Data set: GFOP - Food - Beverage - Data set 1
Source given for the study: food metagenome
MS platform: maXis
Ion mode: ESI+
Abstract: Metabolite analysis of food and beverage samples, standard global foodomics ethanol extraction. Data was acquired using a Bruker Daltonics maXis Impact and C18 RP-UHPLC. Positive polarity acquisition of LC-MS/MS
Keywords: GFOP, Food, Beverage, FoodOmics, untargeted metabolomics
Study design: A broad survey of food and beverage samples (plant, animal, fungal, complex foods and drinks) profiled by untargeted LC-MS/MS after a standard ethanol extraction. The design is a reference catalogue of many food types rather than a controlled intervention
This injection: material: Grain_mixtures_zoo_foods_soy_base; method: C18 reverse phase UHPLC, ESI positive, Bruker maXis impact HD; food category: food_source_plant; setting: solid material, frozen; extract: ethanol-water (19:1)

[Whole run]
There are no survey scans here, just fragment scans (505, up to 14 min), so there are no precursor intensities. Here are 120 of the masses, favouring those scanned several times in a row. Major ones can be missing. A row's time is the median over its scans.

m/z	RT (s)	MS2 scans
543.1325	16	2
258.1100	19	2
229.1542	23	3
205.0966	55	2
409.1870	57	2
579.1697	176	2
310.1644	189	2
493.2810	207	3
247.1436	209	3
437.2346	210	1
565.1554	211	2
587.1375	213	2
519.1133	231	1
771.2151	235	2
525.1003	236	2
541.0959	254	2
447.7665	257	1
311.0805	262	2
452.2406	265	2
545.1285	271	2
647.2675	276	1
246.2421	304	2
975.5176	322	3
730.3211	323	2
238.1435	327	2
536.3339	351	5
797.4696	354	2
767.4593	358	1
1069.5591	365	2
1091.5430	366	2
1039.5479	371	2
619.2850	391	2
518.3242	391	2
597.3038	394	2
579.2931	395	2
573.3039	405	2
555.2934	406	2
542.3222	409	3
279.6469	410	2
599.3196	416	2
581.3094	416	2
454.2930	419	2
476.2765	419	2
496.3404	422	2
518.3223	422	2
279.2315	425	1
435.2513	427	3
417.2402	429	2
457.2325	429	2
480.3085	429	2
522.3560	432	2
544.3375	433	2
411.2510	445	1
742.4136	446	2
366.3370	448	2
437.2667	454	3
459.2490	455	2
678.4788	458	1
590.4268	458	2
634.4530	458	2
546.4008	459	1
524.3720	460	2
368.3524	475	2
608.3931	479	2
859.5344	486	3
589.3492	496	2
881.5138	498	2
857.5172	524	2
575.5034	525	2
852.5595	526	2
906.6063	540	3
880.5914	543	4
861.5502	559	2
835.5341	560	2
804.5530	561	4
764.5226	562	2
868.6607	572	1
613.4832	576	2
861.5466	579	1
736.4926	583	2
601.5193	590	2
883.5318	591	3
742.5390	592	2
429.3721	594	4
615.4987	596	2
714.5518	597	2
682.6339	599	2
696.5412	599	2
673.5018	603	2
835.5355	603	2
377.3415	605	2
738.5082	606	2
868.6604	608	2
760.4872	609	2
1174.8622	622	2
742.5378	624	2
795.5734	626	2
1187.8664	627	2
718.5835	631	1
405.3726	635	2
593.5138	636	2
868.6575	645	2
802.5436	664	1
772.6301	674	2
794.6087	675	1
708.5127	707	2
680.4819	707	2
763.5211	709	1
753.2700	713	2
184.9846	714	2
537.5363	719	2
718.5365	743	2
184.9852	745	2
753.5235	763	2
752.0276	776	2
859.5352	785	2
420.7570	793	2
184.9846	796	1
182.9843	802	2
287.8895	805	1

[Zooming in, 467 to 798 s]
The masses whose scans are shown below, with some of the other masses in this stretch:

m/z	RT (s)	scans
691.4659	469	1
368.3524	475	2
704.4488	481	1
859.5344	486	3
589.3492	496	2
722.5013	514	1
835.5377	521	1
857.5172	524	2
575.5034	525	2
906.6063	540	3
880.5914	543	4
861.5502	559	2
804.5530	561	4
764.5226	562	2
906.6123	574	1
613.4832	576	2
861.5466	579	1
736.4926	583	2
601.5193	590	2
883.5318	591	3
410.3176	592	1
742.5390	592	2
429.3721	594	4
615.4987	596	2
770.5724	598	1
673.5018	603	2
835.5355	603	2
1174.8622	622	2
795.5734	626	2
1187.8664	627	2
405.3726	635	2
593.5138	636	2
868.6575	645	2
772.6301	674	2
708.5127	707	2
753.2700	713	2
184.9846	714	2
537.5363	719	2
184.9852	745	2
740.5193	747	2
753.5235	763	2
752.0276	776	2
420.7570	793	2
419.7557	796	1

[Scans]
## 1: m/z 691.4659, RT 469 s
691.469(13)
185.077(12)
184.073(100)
Ion formula probably C35H68N2O9P+. Another ion of the same compound would help confirm this. Estimated probability 0.62.
Fragment ions:
184.073 C5H15NO4P+
691.469 C35H68N2O9P+ (precursor)

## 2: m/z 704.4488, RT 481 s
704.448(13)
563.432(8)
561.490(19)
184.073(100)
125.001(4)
Ion formula probably C36H67NO10P+. Estimated probability 0.80.
Fragment ions:
184.073 C5H15NO4P+
563.432 C34H59O6+
704.448 C36H67NO10P+ (precursor)

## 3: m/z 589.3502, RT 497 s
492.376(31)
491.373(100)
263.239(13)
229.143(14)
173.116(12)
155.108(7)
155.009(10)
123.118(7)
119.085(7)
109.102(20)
A weak lead: PA 27:3;O, C30H53O9P, [M+H]+. Estimated probability 0.65.
Fragment ions:
109.102 C8H13+
119.085 C9H11+
123.118 C9H15+
155.009 C3H8O5P+
173.116 C9H17O3+
229.143 C12H21O4+
491.373 C30H51O5+ loss of H3PO4

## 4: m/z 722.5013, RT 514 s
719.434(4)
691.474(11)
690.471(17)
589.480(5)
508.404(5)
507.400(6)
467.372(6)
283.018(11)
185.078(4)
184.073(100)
Ion C37H73NO10P+, likely [M+H]+ of C37H72NO10P; structure open. Estimated probability 0.95.
Fragment ions:
184.073 C5H15NO4P+
467.372 C28H51O5+
507.400 C31H55O5+
690.471 C36H69NO9P+ loss of CH4O

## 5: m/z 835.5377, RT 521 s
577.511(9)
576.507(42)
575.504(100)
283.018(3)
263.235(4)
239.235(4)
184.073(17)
A weak lead: PI 34:2, C43H79O13P, [M+H]+. Estimated probability 0.64.
Fragment ions:
239.235 C16H31O+
263.235 C18H31O+
575.504 C37H67O4+

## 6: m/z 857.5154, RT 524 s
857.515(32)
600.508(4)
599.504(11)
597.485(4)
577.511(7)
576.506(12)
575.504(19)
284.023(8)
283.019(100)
Appears at about the same time as scan 5, and the two masses fit one molecule, C43H79O13P, as [M+H]+ there and [M+Na]+ here. [M+Na]+ of PI 34:2, C43H79O13P. Estimated probability 0.98.
Fragment ions:
283.019 C6H13NaO9P+
575.504 C37H67O4+
857.515 C43H79NaO13P+ (precursor)

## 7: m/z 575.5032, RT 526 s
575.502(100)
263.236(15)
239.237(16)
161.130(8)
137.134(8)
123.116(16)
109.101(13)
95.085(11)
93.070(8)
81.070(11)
Ion C37H67O4+, likely [M+H-H2O]+ of C37H68O5; structure open. Estimated probability 0.89.
Fragment ions:
81.070 C6H9+
93.070 C7H9+
95.085 C7H11+
109.101 C8H13+
123.116 C9H15+
239.237 C16H31O+
263.236 C18H31O+
575.502 C37H67O4+ (precursor)

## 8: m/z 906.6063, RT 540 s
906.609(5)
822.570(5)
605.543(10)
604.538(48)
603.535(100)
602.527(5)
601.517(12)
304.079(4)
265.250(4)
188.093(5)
[M+H]+ of C47H88NO13P; a weak lead is CCCCCC=CCC=CCCCCCCCC(=O)OC(COC(=O)CCCCCCCCCCCCCCCCC)COP(=O)(O)OCCNCC1(O)OCC(O)C(O)C1O or something close to it. Estimated probability 0.52.
Fragment ions:
188.093 C8H14NO4+
265.250 C18H33O+
304.079 C8H19NO9P+
601.517 C39H69O4+
602.527 C35H73NO4P+
603.535 C39H71O4+
906.609 C47H89NO13P+ (precursor)
Possible structures for C47H88NO13P [M+H]+ (probability):
0.29 CCCCCC=CCC=CCCCCCCCC(=O)OC(COC(=O)CCCCCCCCCCCCCCCCC)COP(=O)(O)OCCNCC1(O)OCC(O)C(O)C1O
0.71 none of these

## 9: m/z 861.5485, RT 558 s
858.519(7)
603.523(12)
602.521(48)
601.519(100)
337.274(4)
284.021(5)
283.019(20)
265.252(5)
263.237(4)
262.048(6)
Ion C45H82O13P+, likely [M+H]+ of C45H81O13P; structure open. Estimated probability 0.84.
Fragment ions:
265.252 C18H33O+
337.274 C21H37O3+
601.519 C39H69O4+

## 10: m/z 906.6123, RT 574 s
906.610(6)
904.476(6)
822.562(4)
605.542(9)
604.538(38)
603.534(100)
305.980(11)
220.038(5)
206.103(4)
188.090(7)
[M+H]+ of C47H88NO13P; a weak lead is CCCCCC=CCC=CCCCCCCCC(=O)OC(COC(=O)CCCCCCCCCCCCCCCCC)COP(=O)(O)OCCNCC1(O)OCC(O)C(O)C1O or something close to it. Estimated probability 0.52.
Fragment ions:
188.090 C8H14NO4+
603.534 C39H71O4+
822.562 C46H81NO9P+
906.610 C47H89NO13P+ (precursor)
Possible structures for C47H88NO13P [M+H]+ (probability):
0.29 CCCCCC=CCC=CCCCCCCCC(=O)OC(COC(=O)CCCCCCCCCCCCCCCCC)COP(=O)(O)OCCNCC1(O)OCC(O)C(O)C1O
0.71 none of these

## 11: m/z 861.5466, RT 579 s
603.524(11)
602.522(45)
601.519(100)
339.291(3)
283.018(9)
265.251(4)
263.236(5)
Ion C45H82O13P+, likely [M+H]+ of C45H81O13P; structure open. Estimated probability 0.84.
Fragment ions:
263.236 C18H31O+
601.519 C39H69O4+

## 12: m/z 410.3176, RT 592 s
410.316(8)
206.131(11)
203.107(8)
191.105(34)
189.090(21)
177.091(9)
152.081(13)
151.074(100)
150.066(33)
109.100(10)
By mass alone: 152.081 C7H10N3O+. Formula: undetermined. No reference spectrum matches.

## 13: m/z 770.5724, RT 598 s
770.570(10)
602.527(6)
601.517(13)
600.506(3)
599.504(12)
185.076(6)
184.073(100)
Ion formula probably C43H81NO8P+. A better scan would help confirm this. Estimated probability 0.78.
Fragment ions:
184.073 C5H15NO4P+
599.504 C39H67O4+
601.517 C39H69O4+
770.570 C43H81NO8P+ (precursor)

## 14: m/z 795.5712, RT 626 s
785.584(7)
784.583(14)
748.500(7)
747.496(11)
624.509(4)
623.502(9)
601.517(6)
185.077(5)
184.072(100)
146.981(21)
Ion formula probably C45H81NO8P+. What was isolated is the M+1 isotope of that ion. Estimated probability 0.75.

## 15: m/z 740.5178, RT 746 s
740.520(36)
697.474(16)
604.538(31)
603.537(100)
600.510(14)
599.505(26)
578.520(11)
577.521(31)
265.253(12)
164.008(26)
Ion formula probably C39H76NNaO8P+. Another ion of the same compound would help confirm this. Estimated probability 0.51.
Fragment ions:
164.008 C2H8NNaO4P+
265.253 C18H33O+
577.521 C37H69O4+
697.474 C37H71NaO8P+ loss of C2H5N
740.520 C39H76NNaO8P+ (precursor)

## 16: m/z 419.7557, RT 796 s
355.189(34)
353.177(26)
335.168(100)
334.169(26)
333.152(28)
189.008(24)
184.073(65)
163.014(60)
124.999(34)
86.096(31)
By mass alone: 86.096 C5H12N+. Formula: undetermined. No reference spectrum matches.

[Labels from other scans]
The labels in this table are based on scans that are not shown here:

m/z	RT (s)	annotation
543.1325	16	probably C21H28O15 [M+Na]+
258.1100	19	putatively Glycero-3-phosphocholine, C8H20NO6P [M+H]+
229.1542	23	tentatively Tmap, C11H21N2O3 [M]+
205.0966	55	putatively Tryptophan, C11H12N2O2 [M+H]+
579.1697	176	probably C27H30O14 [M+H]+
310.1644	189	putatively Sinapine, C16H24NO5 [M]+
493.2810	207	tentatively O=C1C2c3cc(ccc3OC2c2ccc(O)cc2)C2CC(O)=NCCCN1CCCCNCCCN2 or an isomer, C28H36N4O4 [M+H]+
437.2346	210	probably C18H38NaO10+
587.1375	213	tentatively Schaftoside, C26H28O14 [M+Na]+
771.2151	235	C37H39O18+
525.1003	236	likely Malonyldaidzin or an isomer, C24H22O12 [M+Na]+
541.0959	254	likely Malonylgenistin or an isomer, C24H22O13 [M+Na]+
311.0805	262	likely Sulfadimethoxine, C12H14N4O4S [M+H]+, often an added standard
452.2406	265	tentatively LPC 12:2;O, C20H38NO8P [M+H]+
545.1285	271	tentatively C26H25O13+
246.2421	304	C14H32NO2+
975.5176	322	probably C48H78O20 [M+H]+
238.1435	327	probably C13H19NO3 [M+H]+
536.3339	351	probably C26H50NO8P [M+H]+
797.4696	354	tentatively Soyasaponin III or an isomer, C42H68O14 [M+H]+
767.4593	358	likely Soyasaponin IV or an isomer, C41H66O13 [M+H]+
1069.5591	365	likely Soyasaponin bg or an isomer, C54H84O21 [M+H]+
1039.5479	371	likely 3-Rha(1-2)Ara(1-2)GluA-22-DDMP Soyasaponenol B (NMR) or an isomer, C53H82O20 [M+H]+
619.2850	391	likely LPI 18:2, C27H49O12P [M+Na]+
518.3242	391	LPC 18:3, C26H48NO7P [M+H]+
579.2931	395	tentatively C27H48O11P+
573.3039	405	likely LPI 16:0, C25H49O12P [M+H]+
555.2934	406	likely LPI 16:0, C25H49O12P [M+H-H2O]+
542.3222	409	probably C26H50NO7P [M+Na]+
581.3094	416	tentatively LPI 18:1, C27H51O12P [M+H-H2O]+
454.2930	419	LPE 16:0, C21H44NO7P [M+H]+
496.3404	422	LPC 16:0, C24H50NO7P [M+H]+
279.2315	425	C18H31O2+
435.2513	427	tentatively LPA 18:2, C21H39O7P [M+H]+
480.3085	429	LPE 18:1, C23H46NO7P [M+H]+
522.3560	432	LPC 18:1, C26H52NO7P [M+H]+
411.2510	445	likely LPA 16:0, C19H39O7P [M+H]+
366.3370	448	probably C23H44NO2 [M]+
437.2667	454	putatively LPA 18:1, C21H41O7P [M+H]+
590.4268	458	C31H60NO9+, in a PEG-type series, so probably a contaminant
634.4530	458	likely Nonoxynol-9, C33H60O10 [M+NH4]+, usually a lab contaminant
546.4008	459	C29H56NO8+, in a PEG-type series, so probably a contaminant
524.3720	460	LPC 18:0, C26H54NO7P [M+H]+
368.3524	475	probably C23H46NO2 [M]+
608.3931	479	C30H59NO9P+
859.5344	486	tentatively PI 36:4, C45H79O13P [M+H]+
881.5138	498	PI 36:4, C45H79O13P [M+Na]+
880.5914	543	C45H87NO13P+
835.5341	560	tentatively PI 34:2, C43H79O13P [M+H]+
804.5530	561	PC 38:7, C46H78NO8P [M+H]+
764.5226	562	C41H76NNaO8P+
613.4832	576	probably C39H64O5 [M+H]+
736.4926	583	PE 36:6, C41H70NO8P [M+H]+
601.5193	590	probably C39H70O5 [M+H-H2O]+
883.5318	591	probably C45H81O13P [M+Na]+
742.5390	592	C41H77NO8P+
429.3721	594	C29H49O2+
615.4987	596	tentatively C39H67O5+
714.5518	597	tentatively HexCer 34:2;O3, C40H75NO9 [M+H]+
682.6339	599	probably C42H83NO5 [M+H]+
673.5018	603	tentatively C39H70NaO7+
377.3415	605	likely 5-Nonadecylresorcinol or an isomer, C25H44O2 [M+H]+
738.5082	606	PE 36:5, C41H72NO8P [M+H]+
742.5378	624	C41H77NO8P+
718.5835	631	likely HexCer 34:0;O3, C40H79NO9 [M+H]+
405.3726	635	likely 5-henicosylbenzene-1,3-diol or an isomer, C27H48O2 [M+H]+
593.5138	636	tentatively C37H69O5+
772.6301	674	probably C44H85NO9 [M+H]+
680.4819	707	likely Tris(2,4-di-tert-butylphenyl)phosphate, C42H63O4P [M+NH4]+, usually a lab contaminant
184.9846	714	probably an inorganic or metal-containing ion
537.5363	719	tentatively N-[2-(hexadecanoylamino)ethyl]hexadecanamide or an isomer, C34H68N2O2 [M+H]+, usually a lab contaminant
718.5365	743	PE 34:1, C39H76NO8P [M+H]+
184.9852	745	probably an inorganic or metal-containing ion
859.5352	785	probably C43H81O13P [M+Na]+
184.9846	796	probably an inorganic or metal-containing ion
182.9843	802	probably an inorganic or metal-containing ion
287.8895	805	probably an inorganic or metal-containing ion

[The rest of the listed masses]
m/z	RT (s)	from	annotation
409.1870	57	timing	probably [2M+H]+ of the molecule that gives 205.0966 (putatively Tryptophan)
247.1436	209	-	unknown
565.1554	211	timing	probably [M+H]+ of the molecule that gives 587.1375 (tentatively Schaftoside)
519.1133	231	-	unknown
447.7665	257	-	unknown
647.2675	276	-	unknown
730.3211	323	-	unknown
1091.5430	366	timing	probably [M+Na]+ of the molecule that gives 1069.5591 (likely Soyasaponin bg or an isomer)
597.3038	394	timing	probably [M+H]+ of the molecule that gives 619.2850 (likely LPI 18:2)
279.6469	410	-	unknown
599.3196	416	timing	probably [M+H]+ of the molecule that gives 581.3094 (tentatively LPI 18:1)
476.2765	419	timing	probably [M+Na]+ of the molecule that gives 454.2930 (LPE 16:0)
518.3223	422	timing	probably [M+Na]+ of the molecule that gives 496.3404 (LPC 16:0)
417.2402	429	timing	probably [M+H-H2O]+ of the molecule that gives 435.2513 (tentatively LPA 18:2)
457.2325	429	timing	probably [M+Na]+ of the molecule that gives 435.2513 (tentatively LPA 18:2)
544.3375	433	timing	probably [M+Na]+ of the molecule that gives 522.3560 (LPC 18:1)
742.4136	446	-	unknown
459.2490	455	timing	probably [M+Na]+ of the molecule that gives 437.2667 (putatively LPA 18:1)
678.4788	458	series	likely a PEG-type polymer or detergent, one of a series 44.026 Da apart in neutral mass
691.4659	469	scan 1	tentatively C35H68N2O9P+
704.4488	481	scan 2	tentatively C36H67NO10P+
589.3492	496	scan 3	tentatively PA 27:3;O, C30H53O9P [M+H]+
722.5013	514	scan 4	probably C37H72NO10P [M+H]+
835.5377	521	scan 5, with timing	probably [M+H]+ of the molecule that gives 857.5172 (PI 34:2)
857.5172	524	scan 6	PI 34:2, C43H79O13P [M+Na]+
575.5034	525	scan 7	probably C37H68O5 [M+H-H2O]+
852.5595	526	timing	probably [M+NH4]+ of the molecule that gives 857.5172 (PI 34:2)
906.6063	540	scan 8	tentatively CCCCCC=CCC=CCCCCCCCC(=O)OC(COC(=O)CCCCCCCCCCCCCCCCC)COP(=O)(O)OCCNCC1(O)OCC(O)C(O)C1O or an isomer, C47H88NO13P [M+H]+
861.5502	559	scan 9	probably C45H81O13P [M+H]+
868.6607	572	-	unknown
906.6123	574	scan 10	tentatively CCCCCC=CCC=CCCCCCCCC(=O)OC(COC(=O)CCCCCCCCCCCCCCCCC)COP(=O)(O)OCCNCC1(O)OCC(O)C(O)C1O or an isomer, C47H88NO13P [M+H]+
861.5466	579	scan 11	probably C45H81O13P [M+H]+
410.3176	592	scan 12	unknown
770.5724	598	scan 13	tentatively C43H81NO8P+
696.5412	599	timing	probably [M+H-H2O]+ of the molecule that gives 714.5518 (tentatively HexCer 34:2;O3)
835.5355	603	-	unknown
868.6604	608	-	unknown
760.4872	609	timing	probably [M+Na]+ of the molecule that gives 738.5082 (PE 36:5)
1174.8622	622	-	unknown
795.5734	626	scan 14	perhaps an isotope peak of C45H81NO8P+
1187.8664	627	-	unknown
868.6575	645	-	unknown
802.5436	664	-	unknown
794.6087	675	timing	probably [M+Na]+ of the molecule that gives 772.6301 (C44H85NO9)
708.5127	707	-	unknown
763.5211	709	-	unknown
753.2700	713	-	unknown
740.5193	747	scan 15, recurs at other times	tentatively C39H76NNaO8P+ (perhaps background, or a peak's tail)
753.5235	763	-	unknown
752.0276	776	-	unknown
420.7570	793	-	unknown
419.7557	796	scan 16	unknown

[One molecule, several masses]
- At 55 s, 2 masses probably come from one molecule, putatively Tryptophan (C11H12N2O2): 205.0966 [M+H]+ and 409.1870 [2M+H]+.
- At 213 s, 2 masses probably come from one molecule, tentatively Schaftoside (C26H28O14): 587.1375 [M+Na]+ and 565.1554 [M+H]+.
- At 365 s, 2 masses probably come from one molecule, likely Soyasaponin bg or an isomer (C54H84O21): 1069.5591 [M+H]+ and 1091.5430 [M+Na]+.
- At 391 s, 2 masses probably come from one molecule, likely LPI 18:2 (C27H49O12P): 619.2850 [M+Na]+ and 597.3038 [M+H]+.
- At 416 s, 2 masses probably come from one molecule, tentatively LPI 18:1 (C27H51O12P): 581.3094 [M+H-H2O]+ and 599.3196 [M+H]+.
- At 419 s, 2 masses probably come from one molecule, LPE 16:0 (C21H44NO7P): 454.2930 [M+H]+ and 476.2765 [M+Na]+.
- At 422 s, 2 masses probably come from one molecule, LPC 16:0 (C24H50NO7P): 496.3404 [M+H]+ and 518.3223 [M+Na]+.
- At 427 s, 3 masses probably come from one molecule, tentatively LPA 18:2 (C21H39O7P): 435.2513 [M+H]+, 457.2325 [M+Na]+ and 417.2402 [M+H-H2O]+.
- At 432 s, 2 masses probably come from one molecule, LPC 18:1 (C26H52NO7P): 522.3560 [M+H]+ and 544.3375 [M+Na]+.
- At 454 s, 2 masses probably come from one molecule, putatively LPA 18:1 (C21H41O7P): 437.2667 [M+H]+ and 459.2490 [M+Na]+.
- At 524 s, 3 masses probably come from one molecule, PI 34:2 (C43H79O13P): 857.5172 [M+Na]+, 835.5377 [M+H]+ and 852.5595 [M+NH4]+.
- At 597 s, 2 masses probably come from one molecule, tentatively HexCer 34:2;O3 (C40H75NO9): 714.5518 [M+H]+ and 696.5412 [M+H-H2O]+.
- At 606 s, 2 masses probably come from one molecule, PE 36:5 (C41H72NO8P): 738.5082 [M+H]+ and 760.4872 [M+Na]+.
- At 674 s, 2 masses probably come from one molecule, C44H85NO9: 772.6301 [M+H]+ and 794.6087 [M+Na]+.